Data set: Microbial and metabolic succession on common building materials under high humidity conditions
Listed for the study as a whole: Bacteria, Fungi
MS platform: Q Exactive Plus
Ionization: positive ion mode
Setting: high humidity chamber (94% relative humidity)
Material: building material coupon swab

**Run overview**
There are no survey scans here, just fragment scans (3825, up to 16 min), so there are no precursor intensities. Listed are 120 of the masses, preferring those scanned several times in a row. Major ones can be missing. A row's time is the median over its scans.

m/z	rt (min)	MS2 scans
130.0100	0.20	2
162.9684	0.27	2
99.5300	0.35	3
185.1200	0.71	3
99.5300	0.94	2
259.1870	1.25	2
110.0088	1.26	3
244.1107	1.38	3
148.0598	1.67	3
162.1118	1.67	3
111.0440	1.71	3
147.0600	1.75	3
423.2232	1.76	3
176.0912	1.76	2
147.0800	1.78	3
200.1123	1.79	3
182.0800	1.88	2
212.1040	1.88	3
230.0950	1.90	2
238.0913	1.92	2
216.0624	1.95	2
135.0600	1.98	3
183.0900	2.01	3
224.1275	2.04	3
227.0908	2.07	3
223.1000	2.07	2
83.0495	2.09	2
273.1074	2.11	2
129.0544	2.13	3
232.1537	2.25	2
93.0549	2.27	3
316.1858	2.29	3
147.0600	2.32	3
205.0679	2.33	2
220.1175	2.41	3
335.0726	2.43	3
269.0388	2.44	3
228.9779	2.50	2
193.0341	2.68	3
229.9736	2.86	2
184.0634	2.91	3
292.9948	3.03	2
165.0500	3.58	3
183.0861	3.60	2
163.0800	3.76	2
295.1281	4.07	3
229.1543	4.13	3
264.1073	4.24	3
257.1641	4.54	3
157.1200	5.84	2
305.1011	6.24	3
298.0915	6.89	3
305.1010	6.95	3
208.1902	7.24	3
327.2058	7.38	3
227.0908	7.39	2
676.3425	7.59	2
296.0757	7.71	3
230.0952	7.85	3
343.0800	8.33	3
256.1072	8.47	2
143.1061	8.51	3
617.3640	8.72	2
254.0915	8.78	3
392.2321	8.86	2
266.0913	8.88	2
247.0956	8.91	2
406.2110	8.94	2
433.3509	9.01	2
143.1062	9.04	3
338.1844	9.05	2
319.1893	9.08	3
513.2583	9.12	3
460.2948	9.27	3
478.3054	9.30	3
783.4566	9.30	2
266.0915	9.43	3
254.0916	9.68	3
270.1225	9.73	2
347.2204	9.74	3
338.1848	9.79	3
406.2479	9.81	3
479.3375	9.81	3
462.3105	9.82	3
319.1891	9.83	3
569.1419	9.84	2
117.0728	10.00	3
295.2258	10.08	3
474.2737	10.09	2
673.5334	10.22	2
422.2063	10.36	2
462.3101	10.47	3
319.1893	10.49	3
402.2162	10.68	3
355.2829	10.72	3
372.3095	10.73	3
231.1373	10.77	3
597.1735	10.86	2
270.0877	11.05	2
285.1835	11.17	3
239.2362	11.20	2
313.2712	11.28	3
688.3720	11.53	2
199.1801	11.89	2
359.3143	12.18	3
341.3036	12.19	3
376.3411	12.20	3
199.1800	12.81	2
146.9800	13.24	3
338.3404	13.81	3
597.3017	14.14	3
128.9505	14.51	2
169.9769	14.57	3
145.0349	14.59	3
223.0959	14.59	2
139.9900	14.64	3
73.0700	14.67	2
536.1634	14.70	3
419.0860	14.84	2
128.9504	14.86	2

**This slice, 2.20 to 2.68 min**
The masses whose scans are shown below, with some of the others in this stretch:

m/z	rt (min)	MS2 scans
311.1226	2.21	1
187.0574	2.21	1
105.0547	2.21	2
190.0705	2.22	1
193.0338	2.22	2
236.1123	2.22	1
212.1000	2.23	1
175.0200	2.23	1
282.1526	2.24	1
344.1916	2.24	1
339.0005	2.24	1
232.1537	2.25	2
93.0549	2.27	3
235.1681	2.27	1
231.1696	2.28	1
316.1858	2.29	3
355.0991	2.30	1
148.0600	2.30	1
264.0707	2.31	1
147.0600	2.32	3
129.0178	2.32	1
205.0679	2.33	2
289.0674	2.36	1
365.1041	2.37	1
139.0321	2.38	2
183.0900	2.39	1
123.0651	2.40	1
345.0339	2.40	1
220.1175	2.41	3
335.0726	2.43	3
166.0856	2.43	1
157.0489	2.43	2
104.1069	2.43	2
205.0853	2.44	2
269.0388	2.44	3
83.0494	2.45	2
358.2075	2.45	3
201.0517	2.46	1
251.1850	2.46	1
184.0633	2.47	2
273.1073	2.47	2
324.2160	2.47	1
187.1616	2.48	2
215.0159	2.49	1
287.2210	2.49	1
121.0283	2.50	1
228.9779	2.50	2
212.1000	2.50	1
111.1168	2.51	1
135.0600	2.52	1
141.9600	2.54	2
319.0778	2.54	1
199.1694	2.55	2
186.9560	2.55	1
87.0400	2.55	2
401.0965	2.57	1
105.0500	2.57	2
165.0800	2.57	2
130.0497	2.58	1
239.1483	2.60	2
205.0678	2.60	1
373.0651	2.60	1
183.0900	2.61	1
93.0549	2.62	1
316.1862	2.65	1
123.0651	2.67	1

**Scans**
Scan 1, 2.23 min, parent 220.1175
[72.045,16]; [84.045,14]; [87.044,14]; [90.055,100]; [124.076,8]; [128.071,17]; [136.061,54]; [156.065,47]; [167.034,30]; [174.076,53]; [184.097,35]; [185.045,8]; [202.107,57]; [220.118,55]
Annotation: Likely pantothenic acid, CC(C)(CO)C(O)C(=O)NCCC(=O)O (C9H17NO5, [M+H]+). Confidence 0.78.
Ranked candidates for C9H17NO5 [M+H]+:
  pantothenic acid, CC(C)(CO)C(O)C(=O)NCCC(=O)O 78%
  CC(C)(CO)C(O)C(=O)OCCC(N)=O 3%
  something else 19%
Assigned peaks:
  220.118 = precursor
  202.107 = C9H16NO4+ loss of H2O
  184.097 = C9H14NO3+ loss of 2 H2O
  174.076 = C7H12NO4+ loss of C2H6O
  156.065 = C7H10NO3+
  128.071 = C6H10NO2+ loss of C3H8O3
  124.076 = C7H10NO+
  90.055 = C3H8NO2+ loss of C6H10O3
  87.044 = C4H7O2+ loss of C5H11NO3
  84.045 = C4H6NO+ loss of C5H12O4
  72.045 = C3H6NO+ loss of C6H12O4

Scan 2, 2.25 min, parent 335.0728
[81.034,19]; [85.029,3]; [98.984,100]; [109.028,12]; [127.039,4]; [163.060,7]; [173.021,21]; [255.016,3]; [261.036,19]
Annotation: Ion C9H20O11P+, likely [M+H]+ of C9H19O11P; structure open. Confidence 1.00. Likely class: Glycerophospholipids.
Ranked candidates for C9H19O11P [M+H]+:
  Glycerylphosphoinositol, O=P(O)(OCC(O)CO)OC1C(O)C(O)C(O)C(O)C1O 39%
  O=P(O)(OCC(O)CO)OC1OC(CO)C(O)C(O)C1O 4%
  O=P(O)(OC(CO)CO)OC1C(O)C(O)C(O)C(O)C1O (in silico) 3%
  something else 54%
Assigned peaks:
  261.036 = C6H14O9P+ loss of C3H6O2
  173.021 = C3H10O6P+ loss of C6H10O5
  163.060 = C6H11O5+ loss of C3H9O6P
  127.039 = C6H7O3+
  109.028 = C6H5O2+
  98.984 = H4O4P+
  81.034 = C5H5O+

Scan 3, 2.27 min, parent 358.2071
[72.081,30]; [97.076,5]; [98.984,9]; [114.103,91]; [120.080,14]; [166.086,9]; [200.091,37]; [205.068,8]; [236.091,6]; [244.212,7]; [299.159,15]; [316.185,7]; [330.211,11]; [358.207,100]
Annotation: Formula C15H27N5O5, ion [M+H]+. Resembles 3-[[(2S)-1-(4-carbamimidamidobutylamino)-4-methyl-1-oxopentan-2-yl]carbamoyl]oxirane-2-carboxylic acid (C(=O)(O)C1OC1C(=O)NC(CC(C)C)C(=O)NCCCCN=C(N)N) but not peak for peak; possibly an isomer. (Organoheterocyclic compounds / Epoxides).
Assigned peaks:
  358.207 = precursor
  299.159 = C12H21N5O4+•
  244.212 = C11H26N5O+ loss of C4H2O4
  200.091 = C9H14NO4+ loss of C6H14N4O
  114.103 = C5H12N3+
  97.076 = C5H9N2+
  72.081 = C4H10N+

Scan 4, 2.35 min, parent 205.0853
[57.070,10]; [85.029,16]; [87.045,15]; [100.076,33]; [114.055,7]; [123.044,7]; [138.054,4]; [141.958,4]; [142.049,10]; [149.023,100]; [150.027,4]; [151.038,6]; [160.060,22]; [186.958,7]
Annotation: Composition C12H13O3+; not identified further. This scan alone may not settle the call. Confidence 0.96.
Ranked candidates for C12H14O4 [M+H-H2O]+:
  Monobutyl phthalate, CCCCOC(=O)c1ccccc1C(=O)O 10%
  Diethyl phthalate, CCOC(=O)c1ccccc1C(=O)OCC 6%
  something else 84%
Assigned peaks:
  151.038 = C8H7O3+ loss of C4H6
  149.023 = C8H5O3+ loss of C4H8
  123.044 = C7H7O2+ loss of C5H6O
  87.045 = C4H7O2+ loss of C8H6O
  85.029 = C4H5O2+ loss of C8H8O
  57.070 = C4H9+ loss of C8H4O3

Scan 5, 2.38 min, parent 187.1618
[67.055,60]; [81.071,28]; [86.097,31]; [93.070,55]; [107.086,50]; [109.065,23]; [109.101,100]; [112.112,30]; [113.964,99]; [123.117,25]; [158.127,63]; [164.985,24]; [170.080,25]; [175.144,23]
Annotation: Not annotated.

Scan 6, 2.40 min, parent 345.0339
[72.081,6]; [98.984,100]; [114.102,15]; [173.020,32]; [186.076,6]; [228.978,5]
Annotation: By mass alone: 114.102 C5H12N3+, 72.081 C4H10N+.

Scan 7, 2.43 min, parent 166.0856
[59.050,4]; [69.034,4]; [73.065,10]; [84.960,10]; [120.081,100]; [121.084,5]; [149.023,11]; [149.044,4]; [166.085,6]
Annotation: Likely Phenylalanine, NC(Cc1ccccc1)C(=O)O (C9H11NO2, [M+H]+). Confidence 0.86.
Ranked candidates for C9H11NO2 [M+H]+:
  Phenylalanine, NC(Cc1ccccc1)C(=O)O 86%
  something else 14%
Assigned peaks:
  166.085 = precursor
  120.081 = C8H10N+ phenylalanine immonium
  73.065 = C4H9O+ loss of C5H3NO
  69.034 = C4H5O+ loss of C5H7NO

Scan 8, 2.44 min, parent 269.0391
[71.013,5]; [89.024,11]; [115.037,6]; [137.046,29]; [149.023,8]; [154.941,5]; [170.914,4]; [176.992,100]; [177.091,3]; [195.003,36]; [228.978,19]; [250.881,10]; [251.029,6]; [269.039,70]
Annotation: Tentatively glycero-3-phospho-(1'-glycerol), O=P(O)(OCC(O)CO)OCC(O)CO (C6H15O8P, [M+Na]+). Confidence 0.52.
Ranked candidates for C6H15O8P [M+Na]+:
  glycero-3-phospho-(1'-glycerol), O=P(O)(OCC(O)CO)OCC(O)CO 52%
  bis(1,3-dihydroxypropan-2-yl) hydrogen phosphate, O=P(O)(OC(CO)CO)OC(CO)CO 8%
  something else 40%
Assigned peaks:
  269.039 = precursor
  251.029 = C6H13NaO7P+ loss of H2O
  195.003 = C3H9NaO6P+ loss of C3H6O2
  176.992 = C3H7NaO5P+ loss of C3H8O3
  115.037 = C3H8NaO3+ loss of C3H7O5P
  89.024 = C3H5O3+
  71.013 = C3H3O2+

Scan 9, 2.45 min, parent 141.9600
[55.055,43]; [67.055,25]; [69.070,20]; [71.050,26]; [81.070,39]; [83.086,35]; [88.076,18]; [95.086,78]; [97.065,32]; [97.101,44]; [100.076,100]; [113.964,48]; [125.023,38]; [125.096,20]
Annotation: No confident match or formula.

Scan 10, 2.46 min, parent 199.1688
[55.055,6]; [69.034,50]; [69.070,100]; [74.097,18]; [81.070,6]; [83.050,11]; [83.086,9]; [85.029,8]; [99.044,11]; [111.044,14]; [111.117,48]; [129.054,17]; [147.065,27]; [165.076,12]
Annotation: Composition C12H23O2+; not identified further. Confidence 0.91.
Assigned peaks:
  111.117 = C8H15+ loss of C4H8O2
  99.044 = C5H7O2+ loss of C7H16
  85.029 = C4H5O2+ loss of C8H18
  83.086 = C6H11+ loss of C6H12O2
  83.050 = C5H7O+ loss of C7H16O
  81.070 = C6H9+ loss of C6H14O2
  69.070 = C5H9+ loss of C7H14O2
  69.034 = C4H5O+ loss of C8H18O
  55.055 = C4H7+ loss of C8H16O2

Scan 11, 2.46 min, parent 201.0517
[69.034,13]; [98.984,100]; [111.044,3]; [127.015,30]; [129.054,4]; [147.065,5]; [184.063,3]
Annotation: Ion C5H14O6P+, likely [M+H]+ of C5H13O6P; structure open. Confidence 0.93.
Ranked candidates for C5H13O6P [M+H]+:
  1,3-dihydroxypropan-2-yl ethyl hydrogen phosphate, CCOP(=O)(O)OC(CO)CO 28%
  2,3-dihydroxypropyl ethyl hydrogen phosphate, CCOP(=O)(O)OCC(O)CO 21%
  something else 51%
Assigned peaks:
  127.015 = C2H8O4P+ loss of C3H6O2
  98.984 = H4O4P+ loss of C5H10O2
  69.034 = C4H5O+

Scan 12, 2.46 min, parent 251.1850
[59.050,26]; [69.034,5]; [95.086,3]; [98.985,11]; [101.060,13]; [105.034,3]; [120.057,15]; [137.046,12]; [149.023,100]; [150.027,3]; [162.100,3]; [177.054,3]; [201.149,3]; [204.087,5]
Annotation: By mass alone: 137.046 C5H5N4O+.

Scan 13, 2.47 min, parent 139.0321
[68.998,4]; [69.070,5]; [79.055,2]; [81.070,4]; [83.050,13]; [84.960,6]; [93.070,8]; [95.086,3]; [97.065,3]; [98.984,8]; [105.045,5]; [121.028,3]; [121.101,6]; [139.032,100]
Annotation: Neutral losses: H2S to 105.045. By mass alone: 105.045 C6H5N2+, 79.055 C6H7+.

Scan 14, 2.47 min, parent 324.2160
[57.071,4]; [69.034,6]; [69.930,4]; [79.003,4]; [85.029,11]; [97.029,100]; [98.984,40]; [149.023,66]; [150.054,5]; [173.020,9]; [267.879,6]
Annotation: Tentatively Dipentyl phthalate, CCCCCOC(=O)c1ccccc1C(=O)OCCCCC or a related isomer (C18H26O4, [M+NH4]+). Confidence 0.64.
Ranked candidates for C18H26O4 [M+NH4]+:
  Dipentyl phthalate, CCCCCOC(=O)c1ccccc1C(=O)OCCCCC 37%
  Monoisodecyl phthalate, CC(C)CCCCCCCOC(=O)c1ccccc1C(=O)O 4%
  2-O-heptyl 1-O-propyl benzene-1,2-dicarboxylate, CCCCCCCOC(=O)c1ccccc1C(=O)OCCC 4%
  something else 55%
Assigned peaks:
  150.054 = C8H8NO2+ loss of C10H22O2
  149.023 = C8H5O3+
  97.029 = C5H5O2+
  85.029 = C4H5O2+
  69.034 = C4H5O+
  57.071 = C4H9+

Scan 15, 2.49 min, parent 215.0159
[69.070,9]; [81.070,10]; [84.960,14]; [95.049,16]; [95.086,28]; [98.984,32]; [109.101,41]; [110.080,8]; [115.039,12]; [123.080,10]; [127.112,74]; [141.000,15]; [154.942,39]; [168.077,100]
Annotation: Composition C6H8NaO7+; not identified further. This ion alone may not settle the call.

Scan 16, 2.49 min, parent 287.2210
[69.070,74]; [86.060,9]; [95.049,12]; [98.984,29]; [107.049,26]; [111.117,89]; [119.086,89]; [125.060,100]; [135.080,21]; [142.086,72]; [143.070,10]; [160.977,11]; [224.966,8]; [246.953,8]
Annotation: Likely 2,2,4-Trimethyl-1,3-pentadienol diisobutyrate, CC(C)C(=O)OCC(C)(C)C(OC(=O)C(C)C)C(C)C (C16H30O4, [M+H]+). Confidence 0.71.
Ranked candidates for C16H30O4 [M+H]+:
  2,2,4-Trimethyl-1,3-pentadienol diisobutyrate, CC(C)C(=O)OCC(C)(C)C(OC(=O)C(C)C)C(C)C 71%
  something else 29%
Assigned peaks:
  143.070 = C7H11O3+ loss of C9H20O
  135.080 = C9H11O+
  125.060 = C7H9O2+
  119.086 = C9H11+
  111.117 = C8H15+ loss of C8H16O4
  107.049 = C7H7O+
  95.049 = C6H7O+
  69.070 = C5H9+

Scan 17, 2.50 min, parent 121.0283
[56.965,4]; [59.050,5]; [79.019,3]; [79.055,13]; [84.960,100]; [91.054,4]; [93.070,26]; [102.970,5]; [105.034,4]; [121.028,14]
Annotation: Best ion formula, uncertain: C7H5O2+. This scan alone may not settle the call. Much of the strong signal is not assigned to this ion.

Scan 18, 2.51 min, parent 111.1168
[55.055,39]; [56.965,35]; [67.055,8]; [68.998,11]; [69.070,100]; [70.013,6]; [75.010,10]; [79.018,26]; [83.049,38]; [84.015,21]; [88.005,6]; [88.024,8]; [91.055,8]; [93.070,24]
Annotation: Best ion formula, uncertain: C8H15+.

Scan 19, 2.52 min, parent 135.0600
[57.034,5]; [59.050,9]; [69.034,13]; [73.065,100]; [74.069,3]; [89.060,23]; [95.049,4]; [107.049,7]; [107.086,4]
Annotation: By mass alone: 73.065 C4H9O+, 59.050 C3H7O+.

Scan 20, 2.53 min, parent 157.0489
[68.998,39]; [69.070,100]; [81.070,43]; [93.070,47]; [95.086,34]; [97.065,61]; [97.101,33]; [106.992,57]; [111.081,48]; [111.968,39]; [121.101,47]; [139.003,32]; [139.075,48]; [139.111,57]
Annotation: By mass alone: 97.065 C6H9O+, 81.070 C6H9+, 69.070 C5H9+.

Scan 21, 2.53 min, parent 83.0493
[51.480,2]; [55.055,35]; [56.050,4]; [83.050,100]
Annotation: Ion C5H7O+, likely [M+H-H2O]+ of C5H8O2; structure open. This scan alone may not settle the call. Confidence 0.80.
Ranked candidates for C5H8O2 [M+H-H2O]+:
  3,3-Dimethylacrylic acid, CC(C)=CC(=O)O 12%
  Tiglic acid, CC=C(C)C(=O)O 4%
  something else 84%
Assigned peaks:
  83.050 = precursor
  55.055 = C4H7+ loss of CO

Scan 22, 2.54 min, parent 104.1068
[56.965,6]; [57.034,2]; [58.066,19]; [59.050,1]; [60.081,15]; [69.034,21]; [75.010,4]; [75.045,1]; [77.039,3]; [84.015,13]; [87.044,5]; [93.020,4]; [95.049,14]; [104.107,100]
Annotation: Composition C5H14NO+; not identified further. May be an in-source fragment.

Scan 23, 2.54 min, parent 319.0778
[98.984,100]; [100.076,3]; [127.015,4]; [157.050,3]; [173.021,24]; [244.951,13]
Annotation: Best ion formula, uncertain: C9H20O10P+. This ion alone may not settle the call. Confidence 0.74.
Assigned peaks:
  173.021 = C3H10O6P+ loss of C6H10O4
  98.984 = H4O4P+

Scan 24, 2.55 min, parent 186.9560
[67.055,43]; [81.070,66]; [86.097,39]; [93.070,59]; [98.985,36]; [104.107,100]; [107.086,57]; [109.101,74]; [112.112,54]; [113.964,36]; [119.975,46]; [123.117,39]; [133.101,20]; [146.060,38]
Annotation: Likely inorganic or metal-containing ion. This scan alone may not settle the call. Confidence 0.78.

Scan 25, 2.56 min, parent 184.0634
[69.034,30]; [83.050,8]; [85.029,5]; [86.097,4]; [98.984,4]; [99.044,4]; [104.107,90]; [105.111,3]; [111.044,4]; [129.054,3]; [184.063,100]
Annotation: Tentatively choline sulfate, C[N+](C)(C)CCOS(=O)(=O)[O-] (C5H13NO4S, [M+H]+). Confidence 0.66.
Ranked candidates for C5H13NO4S [M+H]+:
  choline sulfate, C[N+](C)(C)CCOS(=O)(=O)[O-] 66%
  something else 34%
Assigned peaks:
  184.063 = precursor
  104.107 = C5H14NO+ loss of SO3
  99.044 = C5H7O2+
  86.097 = C5H12N+ loss of H2O4S
  85.029 = C4H5O2+
  83.050 = C5H7O+
  69.034 = C4H5O+

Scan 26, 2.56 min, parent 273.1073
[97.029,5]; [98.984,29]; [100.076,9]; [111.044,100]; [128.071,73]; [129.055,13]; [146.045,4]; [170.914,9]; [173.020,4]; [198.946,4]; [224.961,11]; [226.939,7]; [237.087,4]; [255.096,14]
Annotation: Ion C11H17N2O6+, likely [M+H]+ of C11H16N2O6; structure open. Confidence 0.73. Likely class: Carboxylic acids and derivatives.
Assigned peaks:
  146.045 = C5H8NO4+ loss of C6H9NO2
  129.055 = C6H9O3+ loss of C5H8N2O3
  128.071 = C6H10NO2+ loss of C5H7NO4
  111.044 = C6H7O2+ loss of C5H10N2O4
  100.076 = C5H10NO+ loss of C6H7NO5
  97.029 = C5H5O2+ loss of C6H12N2O4

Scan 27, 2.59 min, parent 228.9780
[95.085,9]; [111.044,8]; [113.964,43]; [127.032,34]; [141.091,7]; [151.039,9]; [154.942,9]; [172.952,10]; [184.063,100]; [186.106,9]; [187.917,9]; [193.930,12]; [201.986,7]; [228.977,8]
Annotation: Unknown.

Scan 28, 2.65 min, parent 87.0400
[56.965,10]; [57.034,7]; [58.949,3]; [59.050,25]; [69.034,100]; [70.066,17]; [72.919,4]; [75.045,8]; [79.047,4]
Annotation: No annotation.

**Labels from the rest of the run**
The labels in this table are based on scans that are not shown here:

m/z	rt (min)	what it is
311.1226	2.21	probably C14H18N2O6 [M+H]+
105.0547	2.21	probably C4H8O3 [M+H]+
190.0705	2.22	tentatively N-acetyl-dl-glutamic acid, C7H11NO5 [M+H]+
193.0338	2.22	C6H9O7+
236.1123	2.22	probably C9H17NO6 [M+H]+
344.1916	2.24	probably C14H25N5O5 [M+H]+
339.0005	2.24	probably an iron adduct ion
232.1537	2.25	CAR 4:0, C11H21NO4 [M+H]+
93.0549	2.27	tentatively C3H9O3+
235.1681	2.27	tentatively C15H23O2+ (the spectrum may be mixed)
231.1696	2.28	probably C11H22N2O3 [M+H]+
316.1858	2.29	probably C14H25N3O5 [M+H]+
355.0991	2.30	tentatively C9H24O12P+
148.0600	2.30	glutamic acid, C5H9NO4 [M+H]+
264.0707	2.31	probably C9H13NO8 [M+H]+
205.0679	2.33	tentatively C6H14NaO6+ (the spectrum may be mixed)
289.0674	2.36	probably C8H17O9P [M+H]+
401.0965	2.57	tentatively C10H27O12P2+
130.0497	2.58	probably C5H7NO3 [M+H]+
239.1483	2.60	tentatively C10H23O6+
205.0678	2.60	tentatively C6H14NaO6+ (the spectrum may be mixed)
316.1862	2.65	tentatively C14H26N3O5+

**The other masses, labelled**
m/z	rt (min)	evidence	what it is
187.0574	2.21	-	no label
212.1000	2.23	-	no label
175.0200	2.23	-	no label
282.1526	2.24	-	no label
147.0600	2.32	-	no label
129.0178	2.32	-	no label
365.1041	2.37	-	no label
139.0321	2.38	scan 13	no label
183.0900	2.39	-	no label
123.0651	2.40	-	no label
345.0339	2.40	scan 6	no label
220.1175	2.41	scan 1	likely pantothenic acid, C9H17NO5 [M+H]+
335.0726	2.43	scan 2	probably C9H19O11P [M+H]+
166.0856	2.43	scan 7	likely Phenylalanine, C9H11NO2 [M+H]+
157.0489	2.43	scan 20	no label
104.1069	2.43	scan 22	probably C5H14NO+
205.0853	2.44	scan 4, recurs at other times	probably C12H13O3+ (perhaps background, or a peak's tail)
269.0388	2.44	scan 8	tentatively glycero-3-phospho-(1'-glycerol), C6H15O8P [M+Na]+
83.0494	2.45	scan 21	probably C5H8O2 [M+H-H2O]+
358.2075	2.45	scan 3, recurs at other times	tentatively 3-[[(2S)-1-(4-carbamimidamidobutylamino)-4-methyl-1-oxopentan-2-yl]carbamoyl]oxirane-2-carboxylic acid or an isomer, C15H27N5O5 [M+H]+, usually a lab contaminant (perhaps background, or a peak's tail)
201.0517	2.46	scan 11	probably C5H13O6P [M+H]+
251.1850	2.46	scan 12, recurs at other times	no label (perhaps background, or a peak's tail)
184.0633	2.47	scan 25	tentatively choline sulfate, C5H13NO4S [M+H]+
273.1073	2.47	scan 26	probably C11H16N2O6 [M+H]+
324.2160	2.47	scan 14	tentatively Dipentyl phthalate or an isomer, C18H26O4 [M+NH4]+, usually a lab contaminant
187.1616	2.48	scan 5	no label
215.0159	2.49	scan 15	probably C6H8NaO7+
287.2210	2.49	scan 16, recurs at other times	likely 2,2,4-Trimethyl-1,3-pentadienol diisobutyrate, C16H30O4 [M+H]+, usually a lab contaminant (perhaps background, or a peak's tail)
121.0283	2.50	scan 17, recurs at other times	tentatively C7H5O2+ (the spectrum may be mixed) (perhaps background, or a peak's tail)
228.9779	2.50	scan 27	no label
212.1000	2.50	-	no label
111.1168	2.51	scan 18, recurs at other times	tentatively C8H15+ (perhaps background, or a peak's tail)
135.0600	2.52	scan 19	no label
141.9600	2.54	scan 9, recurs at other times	no label (perhaps background, or a peak's tail)
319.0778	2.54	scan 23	tentatively C9H20O10P+
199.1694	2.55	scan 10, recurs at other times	C12H23O2+ (perhaps background, or a peak's tail)
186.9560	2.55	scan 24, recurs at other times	probably an inorganic or metal-containing ion (perhaps background, or a peak's tail)
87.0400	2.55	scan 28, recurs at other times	no label (perhaps background, or a peak's tail)
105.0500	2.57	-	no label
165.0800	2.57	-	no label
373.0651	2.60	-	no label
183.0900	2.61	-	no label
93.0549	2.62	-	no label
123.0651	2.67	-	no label